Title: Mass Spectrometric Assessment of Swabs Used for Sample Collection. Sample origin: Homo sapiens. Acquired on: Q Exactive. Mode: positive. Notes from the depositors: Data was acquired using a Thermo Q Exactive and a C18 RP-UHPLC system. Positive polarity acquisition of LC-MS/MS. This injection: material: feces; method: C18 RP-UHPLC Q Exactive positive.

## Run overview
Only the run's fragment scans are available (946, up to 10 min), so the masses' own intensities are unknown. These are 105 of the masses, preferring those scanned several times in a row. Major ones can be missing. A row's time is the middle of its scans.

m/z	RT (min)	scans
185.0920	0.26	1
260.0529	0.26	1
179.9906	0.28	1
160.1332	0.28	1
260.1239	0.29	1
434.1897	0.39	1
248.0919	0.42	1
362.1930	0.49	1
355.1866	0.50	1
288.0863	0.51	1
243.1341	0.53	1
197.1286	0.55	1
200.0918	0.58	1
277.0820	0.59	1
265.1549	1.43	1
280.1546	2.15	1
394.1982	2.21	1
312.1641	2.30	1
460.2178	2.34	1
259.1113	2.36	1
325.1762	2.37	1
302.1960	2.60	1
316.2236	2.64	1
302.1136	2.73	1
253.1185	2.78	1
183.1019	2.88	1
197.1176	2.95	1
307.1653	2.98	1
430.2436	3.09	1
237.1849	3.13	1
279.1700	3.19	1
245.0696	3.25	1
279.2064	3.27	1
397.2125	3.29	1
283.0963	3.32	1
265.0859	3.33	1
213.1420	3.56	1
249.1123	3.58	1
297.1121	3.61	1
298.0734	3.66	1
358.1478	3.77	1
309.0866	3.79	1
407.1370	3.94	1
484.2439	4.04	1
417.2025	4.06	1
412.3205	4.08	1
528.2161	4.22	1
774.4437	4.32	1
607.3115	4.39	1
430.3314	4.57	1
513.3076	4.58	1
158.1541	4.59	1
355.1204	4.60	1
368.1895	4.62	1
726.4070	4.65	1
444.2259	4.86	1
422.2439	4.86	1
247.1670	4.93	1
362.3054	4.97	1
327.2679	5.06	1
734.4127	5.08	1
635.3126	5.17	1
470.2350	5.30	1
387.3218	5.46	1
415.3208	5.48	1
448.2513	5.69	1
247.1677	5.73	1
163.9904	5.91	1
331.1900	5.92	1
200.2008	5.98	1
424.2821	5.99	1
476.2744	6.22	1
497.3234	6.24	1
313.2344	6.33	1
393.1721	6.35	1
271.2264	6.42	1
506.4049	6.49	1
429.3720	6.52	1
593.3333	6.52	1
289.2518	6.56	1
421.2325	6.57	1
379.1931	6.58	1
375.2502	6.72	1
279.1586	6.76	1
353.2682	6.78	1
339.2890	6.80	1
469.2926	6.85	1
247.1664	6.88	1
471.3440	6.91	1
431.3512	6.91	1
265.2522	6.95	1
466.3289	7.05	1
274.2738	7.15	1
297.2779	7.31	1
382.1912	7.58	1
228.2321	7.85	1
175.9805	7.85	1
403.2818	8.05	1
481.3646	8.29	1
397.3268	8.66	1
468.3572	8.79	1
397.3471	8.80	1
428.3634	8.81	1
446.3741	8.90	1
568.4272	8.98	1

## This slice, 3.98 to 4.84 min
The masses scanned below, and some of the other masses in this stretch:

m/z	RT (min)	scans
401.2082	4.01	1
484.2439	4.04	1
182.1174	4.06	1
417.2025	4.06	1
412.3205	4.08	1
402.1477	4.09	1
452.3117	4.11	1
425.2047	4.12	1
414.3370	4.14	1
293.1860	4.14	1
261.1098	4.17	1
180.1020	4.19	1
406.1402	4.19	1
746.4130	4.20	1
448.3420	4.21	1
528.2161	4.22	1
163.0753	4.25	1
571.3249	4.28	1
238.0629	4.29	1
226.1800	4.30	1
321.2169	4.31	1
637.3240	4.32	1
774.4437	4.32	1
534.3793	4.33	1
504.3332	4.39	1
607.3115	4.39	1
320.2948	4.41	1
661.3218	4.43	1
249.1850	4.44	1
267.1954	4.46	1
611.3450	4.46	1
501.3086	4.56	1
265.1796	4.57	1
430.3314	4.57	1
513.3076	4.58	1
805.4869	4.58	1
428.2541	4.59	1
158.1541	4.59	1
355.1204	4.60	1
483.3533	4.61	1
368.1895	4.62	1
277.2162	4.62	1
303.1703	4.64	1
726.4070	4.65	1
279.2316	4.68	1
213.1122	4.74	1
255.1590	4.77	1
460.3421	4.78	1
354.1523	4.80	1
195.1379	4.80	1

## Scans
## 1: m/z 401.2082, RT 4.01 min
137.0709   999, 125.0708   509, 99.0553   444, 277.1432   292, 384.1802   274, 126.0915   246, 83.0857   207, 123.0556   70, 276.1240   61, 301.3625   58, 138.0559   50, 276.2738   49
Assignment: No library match. Candidate ion formulas, none certain: C22H29N2O5+, score 0.51. Under C22H29N2O5+: peaks explained: 384.1802 C22H26NO5+, 277.1432 C16H21O4+, 276.1240 C15H18NO4+, 138.0559 C7H8NO2+, 137.0709 C7H9N2O+, 126.0915 C7H12NO+, 125.0708 C6H9N2O+, 123.0556 C6H7N2O+, 99.0553 C4H7N2O+, 83.0857 C6H11+.

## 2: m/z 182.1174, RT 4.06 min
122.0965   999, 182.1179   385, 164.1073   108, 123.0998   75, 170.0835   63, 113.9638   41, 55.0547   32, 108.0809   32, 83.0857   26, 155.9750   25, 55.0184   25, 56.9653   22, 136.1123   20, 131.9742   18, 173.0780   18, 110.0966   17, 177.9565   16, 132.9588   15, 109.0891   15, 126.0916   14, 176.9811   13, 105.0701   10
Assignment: C10H16NO2+; most likely C10H15NO2 as [M+H]+. No structure assigned. Confidence 0.96.
Peak assignments: 182.1179 C10H16NO2+ (precursor); 164.1073 C10H14NO+ loss of H2O; 122.0965 C8H12N+ loss of C2H4O2

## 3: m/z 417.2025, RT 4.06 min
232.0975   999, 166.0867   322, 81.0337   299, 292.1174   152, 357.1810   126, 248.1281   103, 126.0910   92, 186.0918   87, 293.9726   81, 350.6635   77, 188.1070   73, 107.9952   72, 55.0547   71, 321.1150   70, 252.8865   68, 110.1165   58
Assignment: C22H29N2O6+; most likely C22H28N2O6 as [M+H]+. No structure assigned. Confidence 0.83.
Peak assignments: 357.1810 C20H25N2O4+ loss of C2H4O2; 292.1174 C15H18NO5+ loss of C7H11NO; 248.1281 C14H18NO3+ loss of C8H11NO3; 232.0975 C13H14NO3+ loss of C9H15NO3; 188.1070 C12H14NO+; 186.0918 C12H12NO+; 166.0867 C9H12NO2+; 126.0910 C7H12NO+; 81.0337 C5H5O+; 55.0547 C4H7+

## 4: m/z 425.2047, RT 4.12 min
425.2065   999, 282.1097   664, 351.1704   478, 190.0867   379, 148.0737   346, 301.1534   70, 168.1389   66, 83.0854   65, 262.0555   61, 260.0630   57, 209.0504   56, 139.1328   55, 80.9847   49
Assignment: C22H30N2NaO5+; most likely C22H30N2O5 as [M+Na]+. No structure assigned. Confidence 0.77.
Peak assignments: 425.2065 C22H30N2NaO5+ (precursor); 282.1097 C15H17NNaO3+ loss of C7H13NO2; 190.0867 C11H12NO2+; 168.1389 C10H18NO+; 148.0737 C7H11NNaO+; 83.0854 C6H11+

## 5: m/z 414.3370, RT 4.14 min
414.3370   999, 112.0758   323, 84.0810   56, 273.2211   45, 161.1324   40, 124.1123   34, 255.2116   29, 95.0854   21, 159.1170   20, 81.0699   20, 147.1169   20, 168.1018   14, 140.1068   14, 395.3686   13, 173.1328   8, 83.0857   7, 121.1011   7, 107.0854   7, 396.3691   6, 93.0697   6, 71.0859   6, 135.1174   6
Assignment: C27H44NO2+; most likely C27H43NO2 as [M+H]+. No structure assigned. Confidence 0.80.
Peak assignments: 414.3370 C27H44NO2+ (precursor); 273.2211 C19H29O+ loss of C8H15NO; 255.2116 C19H27+ loss of C8H17NO2; 168.1018 C9H14NO2+; 161.1324 C12H17+; 159.1170 C12H15+; 147.1169 C11H15+; 140.1068 C8H14NO+; 124.1123 C8H14N+; 112.0758 C6H10NO+; 95.0854 C7H11+; 84.0810 C5H10N+; 81.0699 C6H9+
Structure candidates for C27H43NO2 [M+H]+, most likely first: CC1C=CC2(NC1)OC1CC3C4CCC5CC(O)CCC5(C)C4CCC3(C)C1C2C (in silico) 0.11; CC1CNC2=C(C1)OC1CC3C4CCC5CC(O)CCC5(C)C4CCC3(C)C1C2C 0.06; CC1CN=C(C(C)C2CCC3C4CCC5CC(O)CCC5(C)C4CCC23C)C(=O)C1 0.05; not listed 0.78

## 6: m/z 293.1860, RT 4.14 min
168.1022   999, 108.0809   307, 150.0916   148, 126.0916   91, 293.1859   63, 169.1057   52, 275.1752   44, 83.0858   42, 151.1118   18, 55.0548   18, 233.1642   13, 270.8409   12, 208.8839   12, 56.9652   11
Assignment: The ion is C16H25N2O3+. Confidence 0.98.
Peak assignments: 293.1859 C16H25N2O3+ (precursor); 275.1752 C16H23N2O2+ loss of H2O; 168.1022 C9H14NO2+ loss of C7H11NO; 150.0916 C9H12NO+ loss of C7H13NO2; 126.0916 C7H12NO+ loss of C9H13NO2; 108.0809 C7H10N+ loss of C9H15NO3; 83.0858 C6H11+

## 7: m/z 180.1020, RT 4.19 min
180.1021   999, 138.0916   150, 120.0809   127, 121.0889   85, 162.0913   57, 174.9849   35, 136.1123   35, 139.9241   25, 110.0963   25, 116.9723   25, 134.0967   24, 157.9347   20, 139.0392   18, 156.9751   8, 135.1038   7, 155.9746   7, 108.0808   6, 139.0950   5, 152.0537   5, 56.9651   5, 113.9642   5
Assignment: The ion is C10H14NO2+. Possibly formed in the source. Confidence 0.99.
Peak assignments: 180.1021 C10H14NO2+ (precursor); 162.0913 C10H12NO+ loss of H2O; 138.0916 C8H12NO+ loss of C2H2O; 136.1123 C9H14N+ loss of CO2; 134.0967 C9H12N+ loss of CH2O2; 121.0889 C8H11N+•; 120.0809 C8H10N+ loss of C2H4O2; 110.0963 C7H12N+ loss of C3H2O2

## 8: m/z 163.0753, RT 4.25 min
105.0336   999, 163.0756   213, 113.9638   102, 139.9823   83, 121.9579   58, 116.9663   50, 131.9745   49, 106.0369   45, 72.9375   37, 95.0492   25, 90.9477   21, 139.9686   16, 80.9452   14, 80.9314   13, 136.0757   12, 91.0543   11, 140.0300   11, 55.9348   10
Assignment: The ion is C10H11O2+. Confidence 0.94.
Peak assignments: 163.0756 C10H11O2+ (precursor); 105.0336 C7H5O+ loss of C3H6O
Structure candidates, most likely first: 3-hydroxypropyl benzoate, O=C(OCCCO)c1ccccc1 as [M+H-H2O]+ 0.05; Benzoylacetone, CC(=O)CC(=O)c1ccccc1 as [M+H]+ 0.05; Allyl benzoate, C=CCOC(=O)c1ccccc1 as [M+H]+ 0.04; not listed 0.86

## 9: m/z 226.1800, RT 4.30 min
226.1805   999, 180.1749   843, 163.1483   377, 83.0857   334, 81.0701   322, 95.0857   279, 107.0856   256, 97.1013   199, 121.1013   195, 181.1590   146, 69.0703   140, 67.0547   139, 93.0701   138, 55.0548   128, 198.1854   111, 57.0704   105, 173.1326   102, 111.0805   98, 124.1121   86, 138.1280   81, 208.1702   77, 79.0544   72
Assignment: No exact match. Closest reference: FA 13:1;O2 ([M+H-H2O]+ 227.1642), shifted by -0.9840 (+HN -O). That gives C13H24NO2+. Most simply O replaced by NH (such as acid to amide), position undetermined. The scaffold is a hypothesis.
Peak assignments: 226.1805 C13H24NO2+ (precursor); 181.1590 C12H21O+ loss of CH3NO; 180.1749 C12H22N+ loss of CH2O2; 163.1483 C12H19+ loss of CH5NO2; 138.1280 C9H16N+ loss of C4H8O2; 124.1121 C8H14N+ loss of C5H10O2; 121.1013 C9H13+ loss of C4H11NO2; 111.0805 C7H11O+ loss of C6H13NO; 107.0856 C8H11+ loss of C5H13NO2; 97.1013 C7H13+ loss of C6H11NO2; 95.0857 C7H11+ loss of C6H13NO2; 93.0701 C7H9+ loss of C6H15NO2; 83.0857 C6H11+ loss of C7H13NO2; 81.0701 C6H9+ loss of C7H15NO2; 79.0544 C6H7+ loss of C7H17NO2; 69.0703 C5H9+ loss of C8H15NO2; 67.0547 C5H7+ loss of C8H17NO2; 57.0704 C4H9+ loss of C9H15NO2; 55.0548 C4H7+ loss of C9H17NO2

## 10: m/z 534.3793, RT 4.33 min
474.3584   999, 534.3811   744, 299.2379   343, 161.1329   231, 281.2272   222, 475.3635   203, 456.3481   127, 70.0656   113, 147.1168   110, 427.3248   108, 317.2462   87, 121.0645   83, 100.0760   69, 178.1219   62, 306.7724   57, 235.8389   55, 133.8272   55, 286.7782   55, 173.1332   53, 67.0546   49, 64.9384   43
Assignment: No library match. Candidate ion formulas, none certain: C31H52NO6+, score 0.72. Under C31H52NO6+: peaks explained: 474.3584 C29H48NO4+, 456.3481 C29H46NO3+, 317.2462 C21H33O2+, 299.2379 C21H31O+, 281.2272 C21H29+, 178.1219 C11H16NO+, 173.1332 C13H17+, 161.1329 C12H17+, 147.1168 C11H15+, 121.0645 C8H9O+, 100.0760 C5H10NO+, 70.0656 C4H8N+, 67.0546 C5H7+. Mass differences fit C2H4O2 to 474.3584.

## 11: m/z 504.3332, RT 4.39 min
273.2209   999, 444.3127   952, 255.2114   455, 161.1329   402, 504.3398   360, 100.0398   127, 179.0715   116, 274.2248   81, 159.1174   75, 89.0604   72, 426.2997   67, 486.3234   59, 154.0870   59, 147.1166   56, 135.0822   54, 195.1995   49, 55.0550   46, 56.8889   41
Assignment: C29H46NO6+; most likely C29H45NO6 as [M+H]+. No structure assigned. Confidence 0.84. Class: Steroids and steroid derivatives.
Peak assignments: 486.3234 C29H44NO5+ loss of H2O; 444.3127 C27H42NO4+ loss of C2H4O2; 426.2997 C27H40NO3+ loss of C2H6O3; 273.2209 C19H29O+; 255.2114 C19H27+; 179.0715 C10H11O3+; 161.1329 C12H17+; 159.1174 C12H15+; 154.0870 C8H12NO2+; 147.1166 C11H15+; 100.0398 C4H6NO2+; 55.0550 C4H7+
Structure candidates for C29H45NO6 [M+H]+, most likely first: CC(=O)OC1CC(C(=O)O)CNC12OC1CC3C4CCC5CC(O)CCC5(C)C4CCC3(C)C1C2C (in silico) 0.11; not listed 0.89

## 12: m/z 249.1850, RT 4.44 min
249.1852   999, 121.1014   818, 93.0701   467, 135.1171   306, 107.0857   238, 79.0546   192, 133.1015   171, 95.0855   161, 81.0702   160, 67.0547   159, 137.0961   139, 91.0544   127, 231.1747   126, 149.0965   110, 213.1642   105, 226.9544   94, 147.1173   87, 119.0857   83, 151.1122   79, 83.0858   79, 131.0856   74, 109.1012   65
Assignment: The ion is C16H25O2+. Confidence 1.00.
Peak assignments: 249.1852 C16H25O2+ (precursor); 231.1747 C16H23O+ loss of H2O; 213.1642 C16H21+ loss of 2 H2O; 151.1122 C10H15O+ loss of C6H10O; 149.0965 C10H13O+ loss of C6H12O; 147.1173 C11H15+ loss of C5H10O2; 137.0961 C9H13O+ loss of C7H12O; 135.1171 C10H15+ loss of C6H10O2; 133.1015 C10H13+ loss of C6H12O2; 131.0856 C10H11+ loss of C6H14O2; 121.1014 C9H13+ loss of C7H12O2; 119.0857 C9H11+ loss of C7H14O2; 109.1012 C8H13+ loss of C8H12O2; 107.0857 C8H11+ loss of C8H14O2; 95.0855 C7H11+ loss of C9H14O2; 93.0701 C7H9+ loss of C9H16O2; 91.0544 C7H7+ loss of C9H18O2; 83.0858 C6H11+ loss of C10H14O2; 81.0702 C6H9+ loss of C10H16O2; 79.0546 C6H7+ loss of C10H18O2; 67.0547 C5H7+ loss of C11H18O2

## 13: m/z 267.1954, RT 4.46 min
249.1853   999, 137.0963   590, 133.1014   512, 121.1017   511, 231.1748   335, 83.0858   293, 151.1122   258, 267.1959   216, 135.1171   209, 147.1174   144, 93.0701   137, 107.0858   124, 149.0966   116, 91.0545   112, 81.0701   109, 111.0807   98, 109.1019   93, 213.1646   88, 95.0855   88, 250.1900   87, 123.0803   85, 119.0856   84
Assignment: The ion is C16H27O3+. Confidence 1.00.
Peak assignments: 267.1959 C16H27O3+ (precursor); 249.1853 C16H25O2+ loss of H2O; 231.1748 C16H23O+ loss of 2 H2O; 213.1646 C16H21+ loss of 3 H2O; 151.1122 C10H15O+ loss of C6H12O2; 149.0966 C10H13O+ loss of C6H14O2; 147.1174 C11H15+ loss of C5H12O3; 137.0963 C9H13O+ loss of C7H14O2; 135.1171 C10H15+ loss of C6H12O3; 133.1014 C10H13+ loss of C6H14O3; 123.0803 C8H11O+ loss of C8H16O2; 121.1017 C9H13+ loss of C7H14O3; 119.0856 C9H11+ loss of C7H16O3; 111.0807 C7H11O+ loss of C9H16O2; 109.1019 C8H13+ loss of C8H14O3; 107.0858 C8H11+ loss of C8H16O3; 95.0855 C7H11+ loss of C9H16O3; 93.0701 C7H9+ loss of C9H18O3; 91.0545 C7H7+ loss of C9H20O3; 83.0858 C6H11+ loss of C10H16O3; 81.0701 C6H9+ loss of C10H18O3

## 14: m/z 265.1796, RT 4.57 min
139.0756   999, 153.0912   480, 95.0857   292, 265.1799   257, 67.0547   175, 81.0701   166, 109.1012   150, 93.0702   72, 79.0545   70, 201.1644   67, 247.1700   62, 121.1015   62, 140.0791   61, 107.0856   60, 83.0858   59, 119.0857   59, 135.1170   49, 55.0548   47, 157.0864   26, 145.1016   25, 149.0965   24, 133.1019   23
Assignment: The ion is C16H25O3+. Confidence 1.00.
Peak assignments: 265.1799 C16H25O3+ (precursor); 247.1700 C16H23O2+ loss of H2O; 201.1644 C15H21+ loss of CH2O2 + H2O; 153.0912 C9H13O2+ loss of C7H12O; 139.0756 C8H11O2+ loss of C8H14O; 135.1170 C10H15+ loss of C6H10O3; 121.1015 C9H13+ loss of C7H12O3; 119.0857 C9H11+ loss of C7H14O3; 109.1012 C8H13+ loss of C8H12O3; 107.0856 C8H11+ loss of C8H14O3; 95.0857 C7H11+ loss of C9H14O3; 93.0702 C7H9+ loss of C9H16O3; 83.0858 C6H11+ loss of C10H14O3; 81.0701 C6H9+ loss of C10H16O3; 79.0545 C6H7+ loss of C10H18O3; 67.0547 C5H7+ loss of C11H18O3; 55.0548 C4H7+

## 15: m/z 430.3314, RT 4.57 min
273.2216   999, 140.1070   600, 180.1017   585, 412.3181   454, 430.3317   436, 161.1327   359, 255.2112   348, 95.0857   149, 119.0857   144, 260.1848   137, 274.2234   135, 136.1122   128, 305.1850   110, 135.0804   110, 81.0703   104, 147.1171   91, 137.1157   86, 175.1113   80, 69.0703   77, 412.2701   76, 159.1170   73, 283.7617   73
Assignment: The ion is C27H44NO3+. Confidence 1.00. Class: Steroids and steroid derivatives.
Peak assignments: 430.3317 C27H44NO3+ (precursor); 273.2216 C19H29O+ loss of C8H15NO2; 255.2112 C19H27+ loss of C8H17NO3; 180.1017 C10H14NO2+; 175.1113 C12H15O+; 161.1327 C12H17+; 159.1170 C12H15+; 147.1171 C11H15+; 140.1070 C8H14NO+; 136.1122 C9H14N+; 135.0804 C9H11O+; 119.0857 C9H11+; 95.0857 C7H11+; 81.0703 C6H9+; 69.0703 C5H9+

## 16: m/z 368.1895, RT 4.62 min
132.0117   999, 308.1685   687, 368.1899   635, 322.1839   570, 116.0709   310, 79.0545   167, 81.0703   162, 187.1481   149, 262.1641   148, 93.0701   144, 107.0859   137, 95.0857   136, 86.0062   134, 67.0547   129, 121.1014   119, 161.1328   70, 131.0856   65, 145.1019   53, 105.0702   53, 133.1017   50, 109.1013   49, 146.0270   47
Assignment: C19H30NO4S+; most likely C19H29NO4S as [M+H]+. No structure assigned. Confidence 0.91.
Peak assignments: 368.1899 C19H30NO4S+ (precursor); 322.1839 C18H28NO2S+ loss of CH2O2; 308.1685 C17H26NO2S+ loss of C2H4O2; 262.1641 C16H24NS+ loss of C3H6O4; 187.1481 C14H19+ loss of C5H11NO4S; 161.1328 C12H17+; 146.0270 C5H8NO2S+; 145.1019 C11H13+; 133.1017 C10H13+; 132.0117 C4H6NO2S+; 131.0856 C10H11+; 121.1014 C9H13+; 116.0709 C5H10NO2+; 109.1013 C8H13+; 107.0859 C8H11+; 105.0702 C8H9+; 95.0857 C7H11+; 93.0701 C7H9+; 86.0062 C3H4NS+; 81.0703 C6H9+; 79.0545 C6H7+; 67.0547 C5H7+

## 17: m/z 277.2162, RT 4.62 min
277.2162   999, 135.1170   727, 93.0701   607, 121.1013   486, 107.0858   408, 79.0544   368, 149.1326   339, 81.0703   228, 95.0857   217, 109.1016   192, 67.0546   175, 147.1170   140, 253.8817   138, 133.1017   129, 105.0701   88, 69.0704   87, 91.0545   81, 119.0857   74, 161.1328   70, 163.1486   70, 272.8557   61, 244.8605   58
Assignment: The ion is C18H29O2+. Confidence 1.00. Class: Fatty Acyls.
Peak assignments: 277.2162 C18H29O2+ (precursor); 163.1486 C12H19+ loss of C6H10O2; 161.1328 C12H17+ loss of C6H12O2; 149.1326 C11H17+ loss of C7H12O2; 147.1170 C11H15+ loss of C7H14O2; 135.1170 C10H15+ loss of C8H14O2; 133.1017 C10H13+ loss of C8H16O2; 121.1013 C9H13+ loss of C9H16O2; 119.0857 C9H11+ loss of C9H18O2; 109.1016 C8H13+ loss of C10H16O2; 107.0858 C8H11+ loss of C10H18O2; 105.0701 C8H9+ loss of C10H20O2; 95.0857 C7H11+ loss of C11H18O2; 93.0701 C7H9+ loss of C11H20O2; 91.0545 C7H7+ loss of C11H22O2; 81.0703 C6H9+ loss of C12H20O2; 79.0544 C6H7+ loss of C12H22O2; 69.0704 C5H9+; 67.0546 C5H7+

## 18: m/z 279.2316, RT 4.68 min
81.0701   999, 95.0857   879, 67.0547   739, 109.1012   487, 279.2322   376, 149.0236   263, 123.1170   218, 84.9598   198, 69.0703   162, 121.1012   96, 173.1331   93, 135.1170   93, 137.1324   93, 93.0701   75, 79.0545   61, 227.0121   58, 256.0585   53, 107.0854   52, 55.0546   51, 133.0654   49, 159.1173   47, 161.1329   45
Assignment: The ion is C18H31O2+. Confidence 1.00. Class: Fatty Acyls.
Peak assignments: 279.2322 C18H31O2+ (precursor); 161.1329 C12H17+ loss of C6H14O2; 137.1324 C10H17+ loss of C8H14O2; 135.1170 C10H15+ loss of C8H16O2; 133.0654 C9H9O+; 123.1170 C9H15+ loss of C9H16O2; 121.1012 C9H13+ loss of C9H18O2; 109.1012 C8H13+ loss of C10H18O2; 107.0854 C8H11+ loss of C10H20O2; 95.0857 C7H11+ loss of C11H20O2; 93.0701 C7H9+ loss of C11H22O2; 81.0701 C6H9+ loss of C12H22O2; 79.0545 C6H7+; 69.0703 C5H9+; 67.0547 C5H7+; 55.0546 C4H7+

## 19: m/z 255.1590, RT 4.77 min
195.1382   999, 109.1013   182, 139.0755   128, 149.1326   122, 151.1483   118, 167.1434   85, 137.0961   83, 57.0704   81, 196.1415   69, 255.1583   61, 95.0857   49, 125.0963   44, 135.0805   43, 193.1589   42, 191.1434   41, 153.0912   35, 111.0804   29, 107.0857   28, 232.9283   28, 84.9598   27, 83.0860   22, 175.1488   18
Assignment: C14H23O4+; most likely C14H22O4 as [M+H]+. No structure assigned. Confidence 0.91.
Peak assignments: 255.1583 C14H23O4+ (precursor); 195.1382 C12H19O2+ loss of C2H4O2; 193.1589 C13H21O+ loss of CH2O3; 191.1434 C13H19O+ loss of CH2O2 + H2O; 167.1434 C11H19O+ loss of C3H4O3; 151.1483 C11H19+ loss of C3H4O4; 149.1326 C11H17+ loss of C3H6O4; 139.0755 C8H11O2+ loss of C6H12O2; 137.0961 C9H13O+ loss of C5H10O3; 135.0805 C9H11O+ loss of C5H12O3; 125.0963 C8H13O+ loss of C6H10O3; 109.1013 C8H13+ loss of C6H10O4; 95.0857 C7H11+ loss of C7H12O4; 57.0704 C4H9+ loss of C10H14O4

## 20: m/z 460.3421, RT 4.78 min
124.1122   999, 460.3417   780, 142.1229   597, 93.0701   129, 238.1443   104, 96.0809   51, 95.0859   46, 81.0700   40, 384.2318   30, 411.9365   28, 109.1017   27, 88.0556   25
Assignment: The ion is C28H46NO4+. A better scan would help confirm this. Confidence 0.95.
Peak assignments: 460.3417 C28H46NO4+ (precursor); 238.1443 C13H20NO3+; 142.1229 C8H16NO+; 124.1122 C8H14N+; 96.0809 C6H10N+; 95.0859 C7H11+; 93.0701 C7H9+

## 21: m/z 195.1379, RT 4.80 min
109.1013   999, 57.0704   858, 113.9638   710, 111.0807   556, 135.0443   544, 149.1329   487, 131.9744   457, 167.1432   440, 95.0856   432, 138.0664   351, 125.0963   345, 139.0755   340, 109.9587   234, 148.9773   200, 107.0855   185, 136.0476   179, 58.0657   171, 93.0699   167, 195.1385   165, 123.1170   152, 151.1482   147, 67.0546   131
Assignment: The ion is C12H19O2+. Confidence 0.99.
Peak assignments: 195.1385 C12H19O2+ (precursor); 167.1432 C11H19O+ loss of CO; 151.1482 C11H19+ loss of CO2; 149.1329 C11H17+ loss of CH2O2; 139.0755 C8H11O2+ loss of C4H8; 125.0963 C8H13O+ loss of C4H6O; 123.1170 C9H15+ loss of C3H4O2; 111.0807 C7H11O+ loss of C5H8O; 109.1013 C8H13+ loss of C4H6O2; 107.0855 C8H11+ loss of C4H8O2; 95.0856 C7H11+ loss of C5H8O2; 93.0699 C7H9+ loss of C5H10O2; 67.0546 C5H7+ loss of C7H12O2; 57.0704 C4H9+ loss of C8H10O2

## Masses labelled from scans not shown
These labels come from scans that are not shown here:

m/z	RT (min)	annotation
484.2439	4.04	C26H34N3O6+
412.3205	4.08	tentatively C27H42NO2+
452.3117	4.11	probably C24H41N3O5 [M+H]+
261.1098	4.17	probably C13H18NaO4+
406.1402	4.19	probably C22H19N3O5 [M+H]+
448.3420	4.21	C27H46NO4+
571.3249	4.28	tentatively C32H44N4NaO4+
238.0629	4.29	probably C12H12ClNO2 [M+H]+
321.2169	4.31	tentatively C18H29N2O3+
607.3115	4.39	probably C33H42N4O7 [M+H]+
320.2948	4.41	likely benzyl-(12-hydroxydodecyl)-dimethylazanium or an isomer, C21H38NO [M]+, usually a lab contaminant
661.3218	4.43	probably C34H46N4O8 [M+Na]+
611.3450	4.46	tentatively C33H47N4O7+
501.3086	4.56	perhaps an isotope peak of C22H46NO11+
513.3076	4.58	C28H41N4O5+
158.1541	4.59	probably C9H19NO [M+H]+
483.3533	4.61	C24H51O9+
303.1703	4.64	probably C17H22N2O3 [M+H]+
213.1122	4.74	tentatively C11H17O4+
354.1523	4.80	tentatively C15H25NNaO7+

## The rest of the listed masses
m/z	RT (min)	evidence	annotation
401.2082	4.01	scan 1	no label
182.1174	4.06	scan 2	probably C10H15NO2 [M+H]+
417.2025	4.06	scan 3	probably C22H28N2O6 [M+H]+
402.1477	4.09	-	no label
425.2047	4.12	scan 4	probably C22H30N2O5 [M+Na]+
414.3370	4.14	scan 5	probably C27H43NO2 [M+H]+
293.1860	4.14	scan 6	C16H25N2O3+
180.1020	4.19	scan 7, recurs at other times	C10H14NO2+ (perhaps background, or a peak's tail)
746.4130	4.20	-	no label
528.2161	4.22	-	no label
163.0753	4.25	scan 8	C10H11O2+
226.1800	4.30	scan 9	C13H24NO2+
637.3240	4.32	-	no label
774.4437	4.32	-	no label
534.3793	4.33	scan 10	no label
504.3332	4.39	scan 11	probably C29H45NO6 [M+H]+
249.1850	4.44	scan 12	C16H25O2+
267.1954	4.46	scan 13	C16H27O3+
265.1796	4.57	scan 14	C16H25O3+
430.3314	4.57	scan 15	C27H44NO3+
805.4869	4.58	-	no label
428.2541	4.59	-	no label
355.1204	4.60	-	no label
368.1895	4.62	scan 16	probably C19H29NO4S [M+H]+
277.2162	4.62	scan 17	C18H29O2+
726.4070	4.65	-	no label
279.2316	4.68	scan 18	C18H31O2+
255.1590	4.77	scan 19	probably C14H22O4 [M+H]+
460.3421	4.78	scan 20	probably C28H46NO4+
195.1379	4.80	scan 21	C12H19O2+